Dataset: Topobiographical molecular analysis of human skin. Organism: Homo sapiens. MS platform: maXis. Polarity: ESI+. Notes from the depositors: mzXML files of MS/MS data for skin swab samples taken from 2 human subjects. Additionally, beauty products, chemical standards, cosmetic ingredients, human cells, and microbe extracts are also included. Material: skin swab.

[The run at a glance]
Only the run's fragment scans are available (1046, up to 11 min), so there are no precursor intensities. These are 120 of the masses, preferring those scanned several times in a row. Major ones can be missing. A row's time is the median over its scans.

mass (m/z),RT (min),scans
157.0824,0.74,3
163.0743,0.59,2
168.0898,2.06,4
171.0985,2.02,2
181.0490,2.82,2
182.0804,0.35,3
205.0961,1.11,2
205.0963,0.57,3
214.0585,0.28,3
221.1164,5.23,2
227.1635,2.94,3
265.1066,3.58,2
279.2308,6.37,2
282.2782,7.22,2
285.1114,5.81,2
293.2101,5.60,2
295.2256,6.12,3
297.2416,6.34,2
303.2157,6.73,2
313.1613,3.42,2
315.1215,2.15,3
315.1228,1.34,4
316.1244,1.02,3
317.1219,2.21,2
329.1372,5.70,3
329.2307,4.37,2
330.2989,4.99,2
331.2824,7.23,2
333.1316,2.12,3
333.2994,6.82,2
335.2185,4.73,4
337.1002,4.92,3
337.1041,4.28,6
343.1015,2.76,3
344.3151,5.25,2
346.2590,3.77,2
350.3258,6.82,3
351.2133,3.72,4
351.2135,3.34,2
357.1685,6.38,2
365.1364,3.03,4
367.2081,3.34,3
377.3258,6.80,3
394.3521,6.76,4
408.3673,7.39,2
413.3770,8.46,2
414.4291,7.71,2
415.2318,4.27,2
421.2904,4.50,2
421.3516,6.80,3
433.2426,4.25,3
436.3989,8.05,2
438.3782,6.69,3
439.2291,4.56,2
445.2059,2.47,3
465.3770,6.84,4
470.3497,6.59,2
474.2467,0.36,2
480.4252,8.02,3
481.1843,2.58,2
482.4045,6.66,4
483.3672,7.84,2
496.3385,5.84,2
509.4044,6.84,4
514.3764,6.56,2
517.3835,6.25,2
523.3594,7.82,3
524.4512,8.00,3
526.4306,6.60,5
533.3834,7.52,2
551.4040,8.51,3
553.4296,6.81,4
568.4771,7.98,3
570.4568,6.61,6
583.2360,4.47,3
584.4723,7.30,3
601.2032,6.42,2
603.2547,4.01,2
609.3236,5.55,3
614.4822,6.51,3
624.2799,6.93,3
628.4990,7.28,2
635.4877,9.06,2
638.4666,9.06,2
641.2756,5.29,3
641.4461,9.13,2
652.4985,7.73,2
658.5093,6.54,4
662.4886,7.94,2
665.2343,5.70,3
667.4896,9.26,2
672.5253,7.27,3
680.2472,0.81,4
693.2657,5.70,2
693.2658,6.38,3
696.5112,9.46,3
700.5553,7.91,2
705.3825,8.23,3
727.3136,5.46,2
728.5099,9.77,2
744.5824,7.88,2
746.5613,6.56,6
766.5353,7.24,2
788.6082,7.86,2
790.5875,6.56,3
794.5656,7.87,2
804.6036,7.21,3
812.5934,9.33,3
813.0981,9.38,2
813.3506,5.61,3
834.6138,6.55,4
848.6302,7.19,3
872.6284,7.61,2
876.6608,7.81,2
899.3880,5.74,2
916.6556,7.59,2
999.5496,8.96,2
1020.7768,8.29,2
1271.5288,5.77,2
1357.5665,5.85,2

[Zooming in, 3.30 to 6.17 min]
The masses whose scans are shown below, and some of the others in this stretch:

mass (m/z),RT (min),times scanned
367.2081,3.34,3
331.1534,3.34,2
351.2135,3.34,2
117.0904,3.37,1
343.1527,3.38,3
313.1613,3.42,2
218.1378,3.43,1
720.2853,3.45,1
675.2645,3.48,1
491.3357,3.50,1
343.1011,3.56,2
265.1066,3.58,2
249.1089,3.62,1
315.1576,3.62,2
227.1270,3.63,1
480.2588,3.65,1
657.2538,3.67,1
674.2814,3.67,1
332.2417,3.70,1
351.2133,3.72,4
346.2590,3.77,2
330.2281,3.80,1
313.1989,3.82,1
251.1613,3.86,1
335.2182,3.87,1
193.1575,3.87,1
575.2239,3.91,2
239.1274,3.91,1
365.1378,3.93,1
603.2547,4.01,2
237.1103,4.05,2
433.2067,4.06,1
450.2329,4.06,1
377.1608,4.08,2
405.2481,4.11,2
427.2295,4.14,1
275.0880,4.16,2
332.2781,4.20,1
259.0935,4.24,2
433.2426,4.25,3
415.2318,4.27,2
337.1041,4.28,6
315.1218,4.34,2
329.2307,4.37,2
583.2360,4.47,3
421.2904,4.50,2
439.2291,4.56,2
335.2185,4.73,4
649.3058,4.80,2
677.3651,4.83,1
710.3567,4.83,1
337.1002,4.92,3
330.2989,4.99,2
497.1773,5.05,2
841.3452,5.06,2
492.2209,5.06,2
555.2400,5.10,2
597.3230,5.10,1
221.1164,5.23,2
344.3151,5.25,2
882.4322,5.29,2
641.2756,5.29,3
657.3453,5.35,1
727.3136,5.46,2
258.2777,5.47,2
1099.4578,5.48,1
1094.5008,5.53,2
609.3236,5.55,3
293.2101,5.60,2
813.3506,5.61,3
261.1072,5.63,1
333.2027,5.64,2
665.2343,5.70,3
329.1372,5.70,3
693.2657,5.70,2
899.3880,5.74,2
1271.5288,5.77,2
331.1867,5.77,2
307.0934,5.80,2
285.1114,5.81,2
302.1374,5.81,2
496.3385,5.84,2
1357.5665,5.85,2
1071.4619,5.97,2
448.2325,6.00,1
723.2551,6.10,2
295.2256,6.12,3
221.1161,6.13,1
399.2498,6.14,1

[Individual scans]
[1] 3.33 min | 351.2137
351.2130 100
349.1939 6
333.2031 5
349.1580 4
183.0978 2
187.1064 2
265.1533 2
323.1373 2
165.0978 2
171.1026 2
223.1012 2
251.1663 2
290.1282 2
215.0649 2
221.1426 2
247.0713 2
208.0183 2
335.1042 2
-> Tentative composition C20H31O5+. This scan alone may not settle the call.

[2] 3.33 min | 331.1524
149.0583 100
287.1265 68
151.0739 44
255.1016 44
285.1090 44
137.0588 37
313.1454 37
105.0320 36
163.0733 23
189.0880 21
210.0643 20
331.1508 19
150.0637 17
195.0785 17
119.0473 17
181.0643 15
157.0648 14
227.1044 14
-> Likely formula C19H22O5 ([M+H]+, ion C19H23O5+). Estimated probability 0.82.
Fragment ions: m/z 105.0320 C7H5O+; m/z 119.0473 C8H7O+; m/z 137.0588 C8H9O2+ loss of C11H14O3; m/z 149.0583 C9H9O2+ loss of C10H14O3; m/z 151.0739 C9H11O2+ loss of C10H12O3; m/z 157.0648 C11H9O+ loss of C8H14O4; m/z 163.0733 C10H11O2+ loss of C9H12O3; m/z 181.0643 C13H9O+ loss of C6H14O4; m/z 189.0880 C12H13O2+ loss of C7H10O3; m/z 195.0785 C14H11O+ loss of C5H12O4; m/z 227.1044 C15H15O2+ loss of C4H8O3; m/z 255.1016 C16H15O3+ loss of C3H8O2; m/z 285.1090 C17H17O4+ loss of C2H6O; m/z 287.1265 C17H19O4+ loss of C2H4O; m/z 313.1454 C19H21O4+ loss of H2O; m/z 331.1508 C19H23O5+ (precursor)

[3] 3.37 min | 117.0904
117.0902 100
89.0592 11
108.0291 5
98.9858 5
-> Likely formula C6H12O2 ([M+H]+, ion C6H13O2+). Estimated probability 0.78.
Fragment ions: m/z 89.0592 C4H9O2+ loss of C2H4; m/z 117.0902 C6H13O2+ (precursor)

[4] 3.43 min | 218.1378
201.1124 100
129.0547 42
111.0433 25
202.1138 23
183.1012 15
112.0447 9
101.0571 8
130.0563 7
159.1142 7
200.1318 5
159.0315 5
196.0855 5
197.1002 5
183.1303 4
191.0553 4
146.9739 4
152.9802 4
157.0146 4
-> Tentative composition C10H20NO4+. This scan alone may not settle the call. Estimated probability 0.75.
Fragment ions: m/z 111.0433 C6H7O2+; m/z 129.0547 C6H9O3+ loss of C4H11NO; m/z 183.1012 C10H15O3+ loss of H2O + NH3; m/z 201.1124 C10H17O4+ loss of NH3

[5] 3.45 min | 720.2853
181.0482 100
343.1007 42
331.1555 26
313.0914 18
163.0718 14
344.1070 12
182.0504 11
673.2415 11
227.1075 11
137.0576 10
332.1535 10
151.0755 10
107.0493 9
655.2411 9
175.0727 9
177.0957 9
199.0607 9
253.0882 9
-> Tentative composition C35H46NO15+. This scan alone may not settle the call. Estimated probability 0.72.
Ranked candidates for C35H42O15 [M+NH4]+: COc1cc(CC2COC(c3ccc(OC4OC(COC(=O)c5cc(OC)c(O)c(OC)c5)C(O)C(O)C4O)c(OC)c3)C2CO)ccc1O 0.12; COc1cc(C2c3cc(O)c(OC)cc3CC(CO)C2COC2OC(COC(=O)c3cc(OC)c(O)c(OC)c3)C(O)C(O)C2O)ccc1O 0.10; something else 0.78
Fragment ions: m/z 107.0493 C7H7O+; m/z 137.0576 C8H9O2+; m/z 151.0755 C9H11O2+; m/z 175.0727 C11H11O2+; m/z 181.0482 C9H9O4+; m/z 199.0607 C9H11O5+; m/z 227.1075 C15H15O2+; m/z 253.0882 C9H17O8+; m/z 313.0914 C14H17O8+; m/z 332.1535 C11H26NO10+; m/z 343.1007 C15H19O9+; m/z 673.2415 C34H41O14+ loss of CH5NO

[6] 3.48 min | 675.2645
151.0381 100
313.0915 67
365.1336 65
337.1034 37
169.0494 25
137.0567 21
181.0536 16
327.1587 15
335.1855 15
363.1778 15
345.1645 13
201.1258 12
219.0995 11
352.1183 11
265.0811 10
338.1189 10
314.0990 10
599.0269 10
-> Tentative composition C34H43O14+. Estimated probability 0.82.
Ranked candidates for C34H42O14 [M+H]+: COc1cc(CC(CO)C(CO)Cc2ccc(OC3OC(COC(=O)c4ccc(O)c(OC)c4)C(O)C(O)C3O)c(OC)c2)ccc1O 0.21; something else 0.79
Fragment ions: m/z 151.0381 C8H7O3+; m/z 169.0494 C8H9O4+; m/z 201.1258 C14H17O+; m/z 219.0995 C13H15O3+; m/z 313.0915 C14H17O8+; m/z 327.1587 C20H23O4+; m/z 335.1855 C19H27O5+; m/z 337.1034 C20H17O5+; m/z 363.1778 C20H27O6+

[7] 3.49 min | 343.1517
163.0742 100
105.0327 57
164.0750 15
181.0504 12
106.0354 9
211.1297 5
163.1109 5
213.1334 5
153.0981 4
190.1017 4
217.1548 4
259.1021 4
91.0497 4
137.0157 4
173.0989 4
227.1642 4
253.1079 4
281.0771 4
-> [M+H]+ of C20H22O5; probably Di(propylene glycol) dibenzoate, CC(COCC(C)OC(=O)c1ccccc1)OC(=O)c1ccccc1 or a near isomer. Estimated probability 0.75.
Ranked candidates for C20H22O5 [M+H]+: Di(propylene glycol) dibenzoate, CC(COCC(C)OC(=O)c1ccccc1)OC(=O)c1ccccc1 0.43; 3-(3-benzoyloxypropoxy)propyl benzoate, O=C(OCCCOCCCOC(=O)c1ccccc1)c1ccccc1 0.09; 2-(2-benzoyloxypropoxy)propyl benzoate, CC(COC(=O)c1ccccc1)OCC(C)OC(=O)c1ccccc1 0.08; 3-(2-benzoyloxypropoxy)propyl benzoate, CC(COCCCOC(=O)c1ccccc1)OC(=O)c1ccccc1 0.05; something else 0.35
Fragment ions: m/z 105.0327 C7H5O+; m/z 163.0742 C10H11O2+ loss of C10H12O3; m/z 163.1109 C11H15O+ loss of C9H8O4; m/z 181.0504 C9H9O4+ loss of C11H14O; m/z 211.1297 C12H19O3+ loss of C8H4O2; m/z 253.1079 C13H17O5+ loss of C7H6; m/z 281.0771 C17H13O4+

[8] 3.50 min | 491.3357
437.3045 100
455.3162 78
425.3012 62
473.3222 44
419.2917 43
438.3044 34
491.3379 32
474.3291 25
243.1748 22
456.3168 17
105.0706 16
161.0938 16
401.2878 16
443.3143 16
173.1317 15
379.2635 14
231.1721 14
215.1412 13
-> Tentative composition C29H47O6+. Estimated probability 0.80.
Fragment ions: m/z 105.0706 C8H9+; m/z 161.0938 C11H13O+; m/z 173.1317 C13H17+; m/z 215.1412 C15H19O+; m/z 231.1721 C16H23O+; m/z 243.1748 C17H23O+; m/z 379.2635 C26H35O2+; m/z 401.2878 C22H41O6+ loss of C7H6; m/z 419.2917 C29H39O2+; m/z 425.3012 C28H41O3+; m/z 437.3045 C29H41O3+ loss of 3 H2O; m/z 443.3143 C28H43O4+ loss of CH4O2; m/z 455.3162 C29H43O4+ loss of 2 H2O; m/z 473.3222 C29H45O5+ loss of H2O; m/z 491.3379 C29H47O6+ (precursor)

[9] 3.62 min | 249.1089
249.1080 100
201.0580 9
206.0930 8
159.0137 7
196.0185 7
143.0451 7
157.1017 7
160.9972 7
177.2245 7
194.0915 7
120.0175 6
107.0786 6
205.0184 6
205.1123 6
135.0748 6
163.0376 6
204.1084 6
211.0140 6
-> Ion formula C12H18NaO4+; adduct and structure open. This ion alone may not settle the call.

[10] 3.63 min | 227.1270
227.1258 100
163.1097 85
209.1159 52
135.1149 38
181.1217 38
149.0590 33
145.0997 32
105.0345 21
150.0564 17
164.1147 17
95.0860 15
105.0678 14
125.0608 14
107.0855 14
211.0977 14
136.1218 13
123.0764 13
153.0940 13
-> Likely formula C12H18O4 ([M+H]+, ion C12H19O4+). Estimated probability 0.89.
Fragment ions: m/z 95.0860 C7H11+ loss of C5H8O4; m/z 105.0345 C7H5O+; m/z 105.0678 C8H9+ loss of C4H10O4; m/z 107.0855 C8H11+ loss of C4H8O4; m/z 125.0608 C7H9O2+ loss of C5H10O2; m/z 135.1149 C10H15+ loss of C2H4O4; m/z 145.0997 C11H13+; m/z 149.0590 C9H9O2+; m/z 163.1097 C11H15O+ loss of CH2O2 + H2O; m/z 181.1217 C11H17O2+ loss of CH2O2; m/z 209.1159 C12H17O3+ loss of H2O; m/z 211.0977 C11H15O4+ loss of CH4; m/z 227.1258 C12H19O4+ (precursor)

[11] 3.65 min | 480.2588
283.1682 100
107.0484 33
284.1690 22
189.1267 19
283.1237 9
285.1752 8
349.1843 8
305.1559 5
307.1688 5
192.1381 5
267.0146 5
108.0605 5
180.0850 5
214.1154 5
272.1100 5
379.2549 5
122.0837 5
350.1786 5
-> [M+NH4]+ of C25H34O8; a weak lead is OCC1OC(OC(CCCCc2ccc(O)cc2)CCc2ccc(O)cc2)C(O)C(O)C1O or something close to it. Estimated probability 0.52.
Fragment ions: m/z 107.0484 C7H7O+; m/z 180.0850 C6H14NO5+; m/z 189.1267 C13H17O+; m/z 192.1381 C12H18NO+; m/z 267.0146 C11H7O8+; m/z 272.1100 C12H18NO6+; m/z 283.1682 C19H23O2+ loss of C6H15NO6; m/z 305.1559 C14H25O7+ loss of C11H13NO; m/z 349.1843 C16H29O8+ loss of C9H9N; m/z 350.1786 C15H28NO8+ loss of C10H10

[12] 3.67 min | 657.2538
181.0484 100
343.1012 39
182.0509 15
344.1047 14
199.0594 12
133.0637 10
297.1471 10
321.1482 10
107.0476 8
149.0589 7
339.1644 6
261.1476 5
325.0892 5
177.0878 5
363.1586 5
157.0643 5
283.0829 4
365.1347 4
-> Likely formula C34H40O13 ([M+H]+, ion C34H41O13+). Estimated probability 0.77.
Ranked candidates for C34H40O13 [M+H]+: COc1cc(C(=O)OCC2OC(OC(CCc3ccc(O)cc3)CC(=O)CCc3ccc(O)cc3)C(O)C(O)C2O)cc(OC)c1O (in silico) 0.12; something else 0.88
Fragment ions: m/z 107.0476 C7H7O+; m/z 133.0637 C9H9O+; m/z 149.0589 C9H9O2+; m/z 157.0643 C11H9O+; m/z 181.0484 C9H9O4+; m/z 199.0594 C9H11O5+; m/z 261.1476 C16H21O3+; m/z 283.0829 C13H15O7+; m/z 297.1471 C19H21O3+; m/z 321.1482 C21H21O3+; m/z 325.0892 C15H17O8+; m/z 339.1644 C14H27O9+; m/z 343.1012 C15H19O9+; m/z 365.1347 C22H21O5+

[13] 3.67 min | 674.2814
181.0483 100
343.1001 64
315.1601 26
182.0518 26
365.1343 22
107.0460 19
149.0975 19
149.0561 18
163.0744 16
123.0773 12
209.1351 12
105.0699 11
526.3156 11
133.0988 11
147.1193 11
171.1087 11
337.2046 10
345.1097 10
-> Comes out with scan 12, and the two masses fit one molecule, C34H40O13, as [M+H]+ there and [M+NH4]+ here. So this ion is probably C34H44NO13+.
Fragment ions: m/z 105.0699 C8H9+; m/z 133.0988 C10H13+; m/z 163.0744 C10H11O2+; m/z 181.0483 C9H9O4+; m/z 209.1351 C9H21O5+; m/z 343.1001 C15H19O9+; m/z 345.1097 C22H17O4+

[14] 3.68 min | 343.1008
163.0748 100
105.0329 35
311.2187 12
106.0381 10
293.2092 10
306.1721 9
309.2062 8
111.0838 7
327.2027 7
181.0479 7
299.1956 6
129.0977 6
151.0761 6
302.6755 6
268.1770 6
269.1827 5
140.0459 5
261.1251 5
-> Tentative composition C15H19O9+. This spectrum alone may not be enough to confirm it. Estimated probability 0.63.
Ranked candidates for C15H20O10 [M+H-H2O]+: COc1cc(C(=O)OCC2OC(O)C(O)C(O)C2O)cc(OC)c1O 0.23; Benzoic acid + 1O, 2MeO, O-Hex, COc1cc(C(=O)OC2OC(CO)C(O)C(O)C2O)cc(OC)c1O 0.04; something else 0.73
Fragment ions: m/z 105.0329 C7H5O+; m/z 151.0761 C9H11O2+ loss of C6H8O7; m/z 163.0748 C10H11O2+ loss of C5H8O7; m/z 181.0479 C9H9O4+ loss of C6H10O5

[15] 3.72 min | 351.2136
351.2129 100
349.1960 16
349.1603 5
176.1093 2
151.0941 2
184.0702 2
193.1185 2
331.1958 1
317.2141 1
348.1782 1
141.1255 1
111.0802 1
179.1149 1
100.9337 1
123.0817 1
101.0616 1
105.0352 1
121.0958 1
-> Ion formula C18H32NaO5+; adduct and structure open. This ion alone may not settle the call.

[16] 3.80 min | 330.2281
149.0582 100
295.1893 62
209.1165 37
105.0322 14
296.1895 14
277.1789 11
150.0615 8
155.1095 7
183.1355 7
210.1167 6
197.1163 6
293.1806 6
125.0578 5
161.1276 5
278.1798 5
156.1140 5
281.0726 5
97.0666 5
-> Tentative composition C17H32NO5+. Estimated probability 0.83.
Fragment ions: m/z 105.0322 C7H5O+; m/z 125.0578 C7H9O2+; m/z 149.0582 C9H9O2+; m/z 183.1355 C11H19O2+ loss of C6H13NO3; m/z 197.1163 C11H17O3+ loss of C6H15NO2; m/z 277.1789 C17H25O3+ loss of 2 H2O + NH3; m/z 295.1893 C17H27O4+ loss of H2O + NH3

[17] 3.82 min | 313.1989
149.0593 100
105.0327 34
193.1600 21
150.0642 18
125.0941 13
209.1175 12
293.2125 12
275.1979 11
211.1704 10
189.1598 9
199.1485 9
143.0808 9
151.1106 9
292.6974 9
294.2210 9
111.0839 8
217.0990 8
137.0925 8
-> [M+H]+ of C17H28O5; best candidate, uncertain: Arteether, CCOC1OC2OC3(C)CCC4C(C)CCC(C1C)C24OO3. This scan alone may not settle the call. Estimated probability 0.52.
Ranked candidates for C17H28O5 [M+H]+: Arteether, CCOC1OC2OC3(C)CCC4C(C)CCC(C1C)C24OO3 0.52; something else 0.48
Fragment ions: m/z 105.0327 C7H5O+; m/z 125.0941 C8H13O+ loss of C9H16O4; m/z 149.0593 C9H9O2+; m/z 151.1106 C10H15O+ loss of C7H14O4; m/z 199.1485 C15H19+; m/z 209.1175 C12H17O3+ loss of C5H12O2; m/z 211.1704 C13H23O2+ loss of C4H6O3

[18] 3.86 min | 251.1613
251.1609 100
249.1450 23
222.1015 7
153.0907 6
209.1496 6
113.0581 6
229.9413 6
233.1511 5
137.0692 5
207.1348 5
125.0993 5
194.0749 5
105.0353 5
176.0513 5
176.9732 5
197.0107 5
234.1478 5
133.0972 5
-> Tentative composition C15H23O3+. This scan alone may not settle the call.

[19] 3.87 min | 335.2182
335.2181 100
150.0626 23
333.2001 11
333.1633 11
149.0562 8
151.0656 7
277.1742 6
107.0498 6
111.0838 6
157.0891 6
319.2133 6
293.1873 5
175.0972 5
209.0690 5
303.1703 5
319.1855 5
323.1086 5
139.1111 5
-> Tentative composition C20H31O4+. This scan alone may not settle the call.

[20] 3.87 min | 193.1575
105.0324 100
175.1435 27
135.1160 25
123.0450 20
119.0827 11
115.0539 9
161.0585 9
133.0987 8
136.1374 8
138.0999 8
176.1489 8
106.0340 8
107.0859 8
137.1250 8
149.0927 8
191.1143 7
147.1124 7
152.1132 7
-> Tentative composition C13H21O+. This scan alone may not settle the call.

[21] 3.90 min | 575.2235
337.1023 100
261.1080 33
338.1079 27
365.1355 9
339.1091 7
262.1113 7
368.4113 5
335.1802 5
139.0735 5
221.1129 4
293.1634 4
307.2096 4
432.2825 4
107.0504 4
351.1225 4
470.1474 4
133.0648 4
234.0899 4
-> Tentative composition C31H36NaO9+. Estimated probability 0.60.
Fragment ions: m/z 107.0504 C7H7O+; m/z 133.0648 C9H9O+; m/z 221.1129 C11H18NaO3+; m/z 351.1225 C21H19O5+

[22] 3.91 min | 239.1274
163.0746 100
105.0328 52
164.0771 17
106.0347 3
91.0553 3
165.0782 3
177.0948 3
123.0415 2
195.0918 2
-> Likely formula C13H18O4 ([M+H]+, ion C13H19O4+). This scan alone may not settle the call. Estimated probability 0.93.
Ranked candidates for C13H18O4 [M+H]+: 1-(2-hydroxypropoxy)propan-2-yl benzoate, CC(O)COCC(C)OC(=O)c1ccccc1 0.17; 1-(1-hydroxypropan-2-yloxy)propan-2-yl benzoate, CC(CO)OCC(C)OC(=O)c1ccccc1 0.08; 2-(2-hydroxypropoxy)propyl benzoate, CC(O)COC(C)COC(=O)c1ccccc1 0.08; 3-(3-hydroxypropoxy)propyl benzoate, O=C(OCCCOCCCO)c1ccccc1 0.05; 2-(1-hydroxypropan-2-yloxy)propyl benzoate, CC(CO)OC(C)COC(=O)c1ccccc1 0.04; something else 0.58
Fragment ions: m/z 105.0328 C7H5O+ loss of C6H14O3; m/z 163.0746 C10H11O2+ loss of C3H8O2

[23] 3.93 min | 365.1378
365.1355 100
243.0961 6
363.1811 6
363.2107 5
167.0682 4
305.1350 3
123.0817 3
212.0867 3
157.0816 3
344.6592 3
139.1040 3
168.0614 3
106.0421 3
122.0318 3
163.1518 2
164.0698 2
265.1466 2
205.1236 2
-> Tentative composition C20H22NaO5+. This ion alone may not settle the call.

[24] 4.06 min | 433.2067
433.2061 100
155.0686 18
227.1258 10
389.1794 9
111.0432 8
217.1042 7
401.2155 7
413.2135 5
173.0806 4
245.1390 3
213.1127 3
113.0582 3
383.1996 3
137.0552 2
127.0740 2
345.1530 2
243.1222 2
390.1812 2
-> Likely formula C20H32O10 ([M+H]+, ion C20H33O10+). Estimated probability 0.71.
Ranked candidates for C20H32O10 [M+H]+: 1,4,7,14,17,20-hexaoxacyclohexacosane-8,13,21,26-tetrone, O=C1CCCCC(=O)OCCOCCOC(=O)CCCCC(=O)OCCOCCO1 0.49; something else 0.51
Fragment ions: m/z 111.0432 C6H7O2+; m/z 113.0582 C6H9O2+; m/z 127.0740 C7H11O2+; m/z 155.0686 C8H11O3+; m/z 173.0806 C8H13O4+; m/z 213.1127 C11H17O4+; m/z 217.1042 C10H17O5+; m/z 227.1258 C12H19O4+; m/z 243.1222 C12H19O5+ loss of C8H14O5; m/z 245.1390 C12H21O5+ loss of C8H12O5; m/z 345.1530 C16H25O8+ loss of C4H8O2; m/z 389.1794 C18H29O9+ loss of C2H4O; m/z 433.2061 C20H33O10+ (precursor)

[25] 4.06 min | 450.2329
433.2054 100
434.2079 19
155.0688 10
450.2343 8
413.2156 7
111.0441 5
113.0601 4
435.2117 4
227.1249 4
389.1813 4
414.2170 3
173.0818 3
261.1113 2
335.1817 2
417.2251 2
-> Comes out with scan 24, and the two masses fit one molecule, C20H32O10, as [M+H]+ there and [M+NH4]+ here. [M+NH4]+ of C20H32O10; best candidate, uncertain: 1,4,7,14,17,20-hexaoxacyclohexacosane-8,13,21,26-tetrone, O=C1CCCCC(=O)OCCOCCOC(=O)CCCCC(=O)OCCOCCO1. Estimated probability 0.51.
Ranked candidates for C20H32O10 [M+NH4]+: 1,4,7,14,17,20-hexaoxacyclohexacosane-8,13,21,26-tetrone, O=C1CCCCC(=O)OCCOCCOC(=O)CCCCC(=O)OCCOCCO1 0.51; C1COC2COC3C(COC23)OCCOCCOC2COC3C(COC23)OCCO1 0.09; something else 0.40
Fragment ions: m/z 111.0441 C6H7O2+; m/z 113.0601 C6H9O2+; m/z 155.0688 C8H11O3+; m/z 433.2054 C20H33O10+ loss of NH3; m/z 450.2343 C20H36NO10+ (precursor)

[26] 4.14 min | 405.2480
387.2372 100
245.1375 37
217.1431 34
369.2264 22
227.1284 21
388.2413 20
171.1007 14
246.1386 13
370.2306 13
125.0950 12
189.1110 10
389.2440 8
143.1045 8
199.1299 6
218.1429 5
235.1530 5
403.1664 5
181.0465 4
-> Tentative composition C20H37O8+.
Fragment ions: m/z 125.0950 C8H13O+; m/z 143.1045 C8H15O2+; m/z 171.1007 C9H15O3+; m/z 181.0465 C9H9O4+; m/z 189.1110 C9H17O4+; m/z 199.1299 C11H19O3+; m/z 217.1431 C11H21O4+ loss of C9H16O4; m/z 227.1284 C12H19O4+ loss of C8H18O4; m/z 235.1530 C11H23O5+ loss of C9H14O3; m/z 245.1375 C12H21O5+ loss of C8H16O3; m/z 369.2264 C20H33O6+ loss of 2 H2O; m/z 387.2372 C20H35O7+ loss of H2O

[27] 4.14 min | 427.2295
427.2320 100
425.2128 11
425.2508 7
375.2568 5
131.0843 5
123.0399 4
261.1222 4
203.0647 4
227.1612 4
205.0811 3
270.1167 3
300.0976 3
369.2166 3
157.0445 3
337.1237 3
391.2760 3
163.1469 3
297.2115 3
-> Ion formula C20H36NaO8+; adduct and structure open. This ion alone may not settle the call.

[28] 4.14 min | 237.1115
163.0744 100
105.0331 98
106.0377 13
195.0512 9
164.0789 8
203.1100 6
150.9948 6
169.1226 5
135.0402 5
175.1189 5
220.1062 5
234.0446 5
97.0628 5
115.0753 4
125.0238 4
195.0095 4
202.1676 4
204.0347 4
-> Likely formula C13H16O4 ([M+H]+, ion C13H17O4+). Estimated probability 0.86. Class: Benzene and substituted derivatives. This scan alone may not settle the call.
Ranked candidates for C13H16O4 [M+H]+: 3-propanoyloxypropyl benzoate, CCC(=O)OCCCOC(=O)c1ccccc1 0.09; CC(=O)COCC(C)OC(=O)c1ccccc1 (in silico) 0.04; something else 0.87
Fragment ions: m/z 97.0628 C6H9O+ loss of C7H8O3; m/z 105.0331 C7H5O+ loss of C6H12O3; m/z 115.0753 C6H11O2+ loss of C7H6O2; m/z 125.0238 C6H5O3+ loss of C7H12O; m/z 163.0744 C10H11O2+ loss of C3H6O2

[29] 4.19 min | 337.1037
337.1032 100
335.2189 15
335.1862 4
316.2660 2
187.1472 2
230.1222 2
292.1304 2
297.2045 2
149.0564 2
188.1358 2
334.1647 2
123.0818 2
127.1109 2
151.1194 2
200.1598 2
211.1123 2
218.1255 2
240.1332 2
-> Ion formula C18H18NaO5+; adduct and structure open. This ion alone may not settle the call.

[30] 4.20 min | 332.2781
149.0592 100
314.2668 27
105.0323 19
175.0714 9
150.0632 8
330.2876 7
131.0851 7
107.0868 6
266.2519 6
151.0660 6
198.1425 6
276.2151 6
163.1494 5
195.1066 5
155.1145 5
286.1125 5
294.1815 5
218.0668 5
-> Tentative composition C18H38NO4+. This ion alone may not settle the call.

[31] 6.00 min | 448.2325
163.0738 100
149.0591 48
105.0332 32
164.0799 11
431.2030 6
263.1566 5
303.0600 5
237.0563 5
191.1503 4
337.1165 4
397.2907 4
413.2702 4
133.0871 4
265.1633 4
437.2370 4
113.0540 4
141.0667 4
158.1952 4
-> Tentative composition C24H34NO7+. This scan alone may not settle the call. Estimated probability 0.71.
Ranked candidates for C24H30O7 [M+NH4]+: CC(COCCOCCOCC(C)OC(=O)c1ccccc1)OC(=O)c1ccccc1 0.27; something else 0.73
Fragment ions: m/z 105.0332 C7H5O+; m/z 149.0591 C9H9O2+; m/z 163.0738 C10H11O2+; m/z 431.2030 C24H31O7+ loss of NH3

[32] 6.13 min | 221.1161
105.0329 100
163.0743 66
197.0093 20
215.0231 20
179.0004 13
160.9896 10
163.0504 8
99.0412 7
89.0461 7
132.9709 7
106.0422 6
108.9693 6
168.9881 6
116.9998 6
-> Likely formula C13H16O3 ([M+H]+, ion C13H17O3+). Estimated probability 0.83.
Fragment ions: m/z 105.0329 C7H5O+ loss of C6H12O2; m/z 163.0743 C10H11O2+ loss of C3H6O

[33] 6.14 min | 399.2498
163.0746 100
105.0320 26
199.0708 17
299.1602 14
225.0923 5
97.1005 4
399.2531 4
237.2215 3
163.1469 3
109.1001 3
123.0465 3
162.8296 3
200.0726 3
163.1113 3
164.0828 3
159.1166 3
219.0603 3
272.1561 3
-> [M+H]+ of C18H39O7P, probably Tri(butoxyethyl)phosphate, CCCCOCCOP(=O)(OCCOCCCC)OCCOCCCC. Estimated probability 0.73.
Ranked candidates for C18H39O7P [M+H]+: Tri(butoxyethyl)phosphate, CCCCOCCOP(=O)(OCCOCCCC)OCCOCCCC 0.79; tris[1-(2-methylpropoxy)ethyl] phosphate, CC(C)COC(C)OP(=O)(OC(C)OCC(C)C)OC(C)OCC(C)C 0.04; tris[2-(2-methylpropoxy)ethyl] phosphate, CC(C)COCCOP(=O)(OCCOCC(C)C)OCCOCC(C)C 0.04; something else 0.13
Fragment ions: m/z 105.0320 C7H5O+; m/z 163.0746 C10H11O2+; m/z 199.0708 C6H16O5P+; m/z 299.1602 C12H28O6P+ loss of C6H12O; m/z 399.2531 C18H40O7P+ (precursor)

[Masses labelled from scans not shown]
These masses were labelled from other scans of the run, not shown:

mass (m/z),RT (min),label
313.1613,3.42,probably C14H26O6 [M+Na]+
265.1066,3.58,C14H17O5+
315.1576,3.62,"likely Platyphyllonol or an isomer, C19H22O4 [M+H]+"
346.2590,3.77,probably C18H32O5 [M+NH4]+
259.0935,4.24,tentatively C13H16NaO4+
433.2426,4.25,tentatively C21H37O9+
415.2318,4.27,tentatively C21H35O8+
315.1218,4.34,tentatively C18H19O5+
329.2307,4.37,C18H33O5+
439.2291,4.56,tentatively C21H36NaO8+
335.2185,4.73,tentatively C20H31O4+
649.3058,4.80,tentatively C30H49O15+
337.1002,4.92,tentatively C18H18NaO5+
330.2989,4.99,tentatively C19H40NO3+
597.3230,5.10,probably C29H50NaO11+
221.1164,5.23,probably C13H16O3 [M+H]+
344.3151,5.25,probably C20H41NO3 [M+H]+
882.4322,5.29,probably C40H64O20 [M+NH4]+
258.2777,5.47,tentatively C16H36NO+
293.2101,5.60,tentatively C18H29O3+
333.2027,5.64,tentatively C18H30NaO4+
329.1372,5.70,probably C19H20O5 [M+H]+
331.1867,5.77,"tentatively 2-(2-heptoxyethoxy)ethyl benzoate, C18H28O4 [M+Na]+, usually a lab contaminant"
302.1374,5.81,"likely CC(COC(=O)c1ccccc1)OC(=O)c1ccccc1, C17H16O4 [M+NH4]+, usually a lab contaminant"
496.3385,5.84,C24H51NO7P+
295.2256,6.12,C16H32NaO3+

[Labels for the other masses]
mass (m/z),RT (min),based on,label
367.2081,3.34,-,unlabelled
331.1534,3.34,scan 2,probably C19H22O5 [M+H]+
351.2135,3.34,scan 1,tentatively C20H31O5+
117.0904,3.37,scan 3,probably C6H12O2 [M+H]+
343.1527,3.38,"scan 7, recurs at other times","likely Di(propylene glycol) dibenzoate or an isomer, C20H22O5 [M+H]+, usually a lab contaminant (perhaps background, or a peak's tail)"
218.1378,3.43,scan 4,tentatively C10H20NO4+
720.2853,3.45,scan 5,tentatively C35H46NO15+
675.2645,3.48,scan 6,tentatively C34H43O14+
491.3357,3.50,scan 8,tentatively C29H47O6+
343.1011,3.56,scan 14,tentatively C15H19O9+
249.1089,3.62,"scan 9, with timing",probably [M+Na]+ of the molecule that gives 227.1270 (C12H18O4)
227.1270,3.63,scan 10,probably C12H18O4 [M+H]+
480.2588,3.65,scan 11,"tentatively OCC1OC(OC(CCCCc2ccc(O)cc2)CCc2ccc(O)cc2)C(O)C(O)C1O or an isomer, C25H34O8 [M+NH4]+"
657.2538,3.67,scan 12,probably C34H40O13 [M+H]+
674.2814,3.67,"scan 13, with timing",probably [M+NH4]+ of the molecule that gives 657.2538 (C34H40O13)
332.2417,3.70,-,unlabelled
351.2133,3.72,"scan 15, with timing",probably [M+Na]+ of the molecule that gives 346.2590 (C18H32O5)
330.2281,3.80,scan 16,tentatively C17H32NO5+
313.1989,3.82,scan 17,"tentatively Arteether, C17H28O5 [M+H]+"
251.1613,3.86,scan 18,tentatively C15H23O3+
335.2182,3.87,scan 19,tentatively C20H31O4+
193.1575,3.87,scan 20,tentatively C13H21O+
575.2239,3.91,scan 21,tentatively C31H36NaO9+
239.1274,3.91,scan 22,probably C13H18O4 [M+H]+
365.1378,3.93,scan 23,tentatively C20H22NaO5+
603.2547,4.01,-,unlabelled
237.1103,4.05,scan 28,probably C13H16O4 [M+H]+
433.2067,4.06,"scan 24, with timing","probably [M+H]+ of the molecule that gives 450.2329 (C20H32O10), usually a lab contaminant"
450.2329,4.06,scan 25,"tentatively 1,4,7,14,17,20-hexaoxacyclohexacosane-8,13,21,26-tetrone, C20H32O10 [M+NH4]+, usually a lab contaminant"
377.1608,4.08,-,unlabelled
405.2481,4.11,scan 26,tentatively C20H37O8+
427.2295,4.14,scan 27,probably C20H36NaO8+
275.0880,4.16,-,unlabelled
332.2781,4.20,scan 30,tentatively C18H38NO4+
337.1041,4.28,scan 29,probably C18H18NaO5+
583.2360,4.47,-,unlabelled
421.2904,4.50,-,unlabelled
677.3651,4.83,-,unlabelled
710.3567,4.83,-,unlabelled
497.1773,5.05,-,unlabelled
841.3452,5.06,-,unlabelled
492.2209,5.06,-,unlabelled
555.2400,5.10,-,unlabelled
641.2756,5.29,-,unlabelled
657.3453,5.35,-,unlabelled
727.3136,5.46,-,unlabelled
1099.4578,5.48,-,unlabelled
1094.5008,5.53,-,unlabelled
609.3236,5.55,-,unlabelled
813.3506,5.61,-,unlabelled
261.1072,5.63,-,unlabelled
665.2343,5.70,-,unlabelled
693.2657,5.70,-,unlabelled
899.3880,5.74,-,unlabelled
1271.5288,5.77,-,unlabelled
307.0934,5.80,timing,"probably [M+Na]+ of the molecule that gives 302.1374 (likely CC(COC(=O)c1ccccc1)OC(=O)c1ccccc1), usually a lab contaminant"
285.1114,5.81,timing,"probably [M+H]+ of the molecule that gives 302.1374 (likely CC(COC(=O)c1ccccc1)OC(=O)c1ccccc1), usually a lab contaminant"
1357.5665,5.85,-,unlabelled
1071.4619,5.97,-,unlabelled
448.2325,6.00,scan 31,tentatively C24H34NO7+
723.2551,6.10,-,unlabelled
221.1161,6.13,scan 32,probably C13H16O3 [M+H]+
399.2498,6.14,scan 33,"likely Tri(butoxyethyl)phosphate, C18H39O7P [M+H]+, usually a lab contaminant"

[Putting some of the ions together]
- At 3.63 min, 2 masses probably come from one molecule, C12H18O4: 227.1270 [M+H]+ and 249.1089 [M+Na]+.
- At 3.67 min, 2 masses probably come from one molecule, C34H40O13: 657.2538 [M+H]+ and 674.2814 [M+NH4]+.
- At 3.77 min, 2 masses probably come from one molecule, C18H32O5: 346.2590 [M+NH4]+ and 351.2133 [M+Na]+.
- At 4.06 min, 2 masses probably come from one molecule, tentatively 1,4,7,14,17,20-hexaoxacyclohexacosane-8,13,21,26-tetrone (C20H32O10), usually a lab contaminant: 450.2329 [M+NH4]+ and 433.2067 [M+H]+.
- At 5.81 min, 3 masses probably come from one molecule, likely CC(COC(=O)c1ccccc1)OC(=O)c1ccccc1 (C17H16O4), usually a lab contaminant: 302.1374 [M+NH4]+, 285.1114 [M+H]+ and 307.0934 [M+Na]+.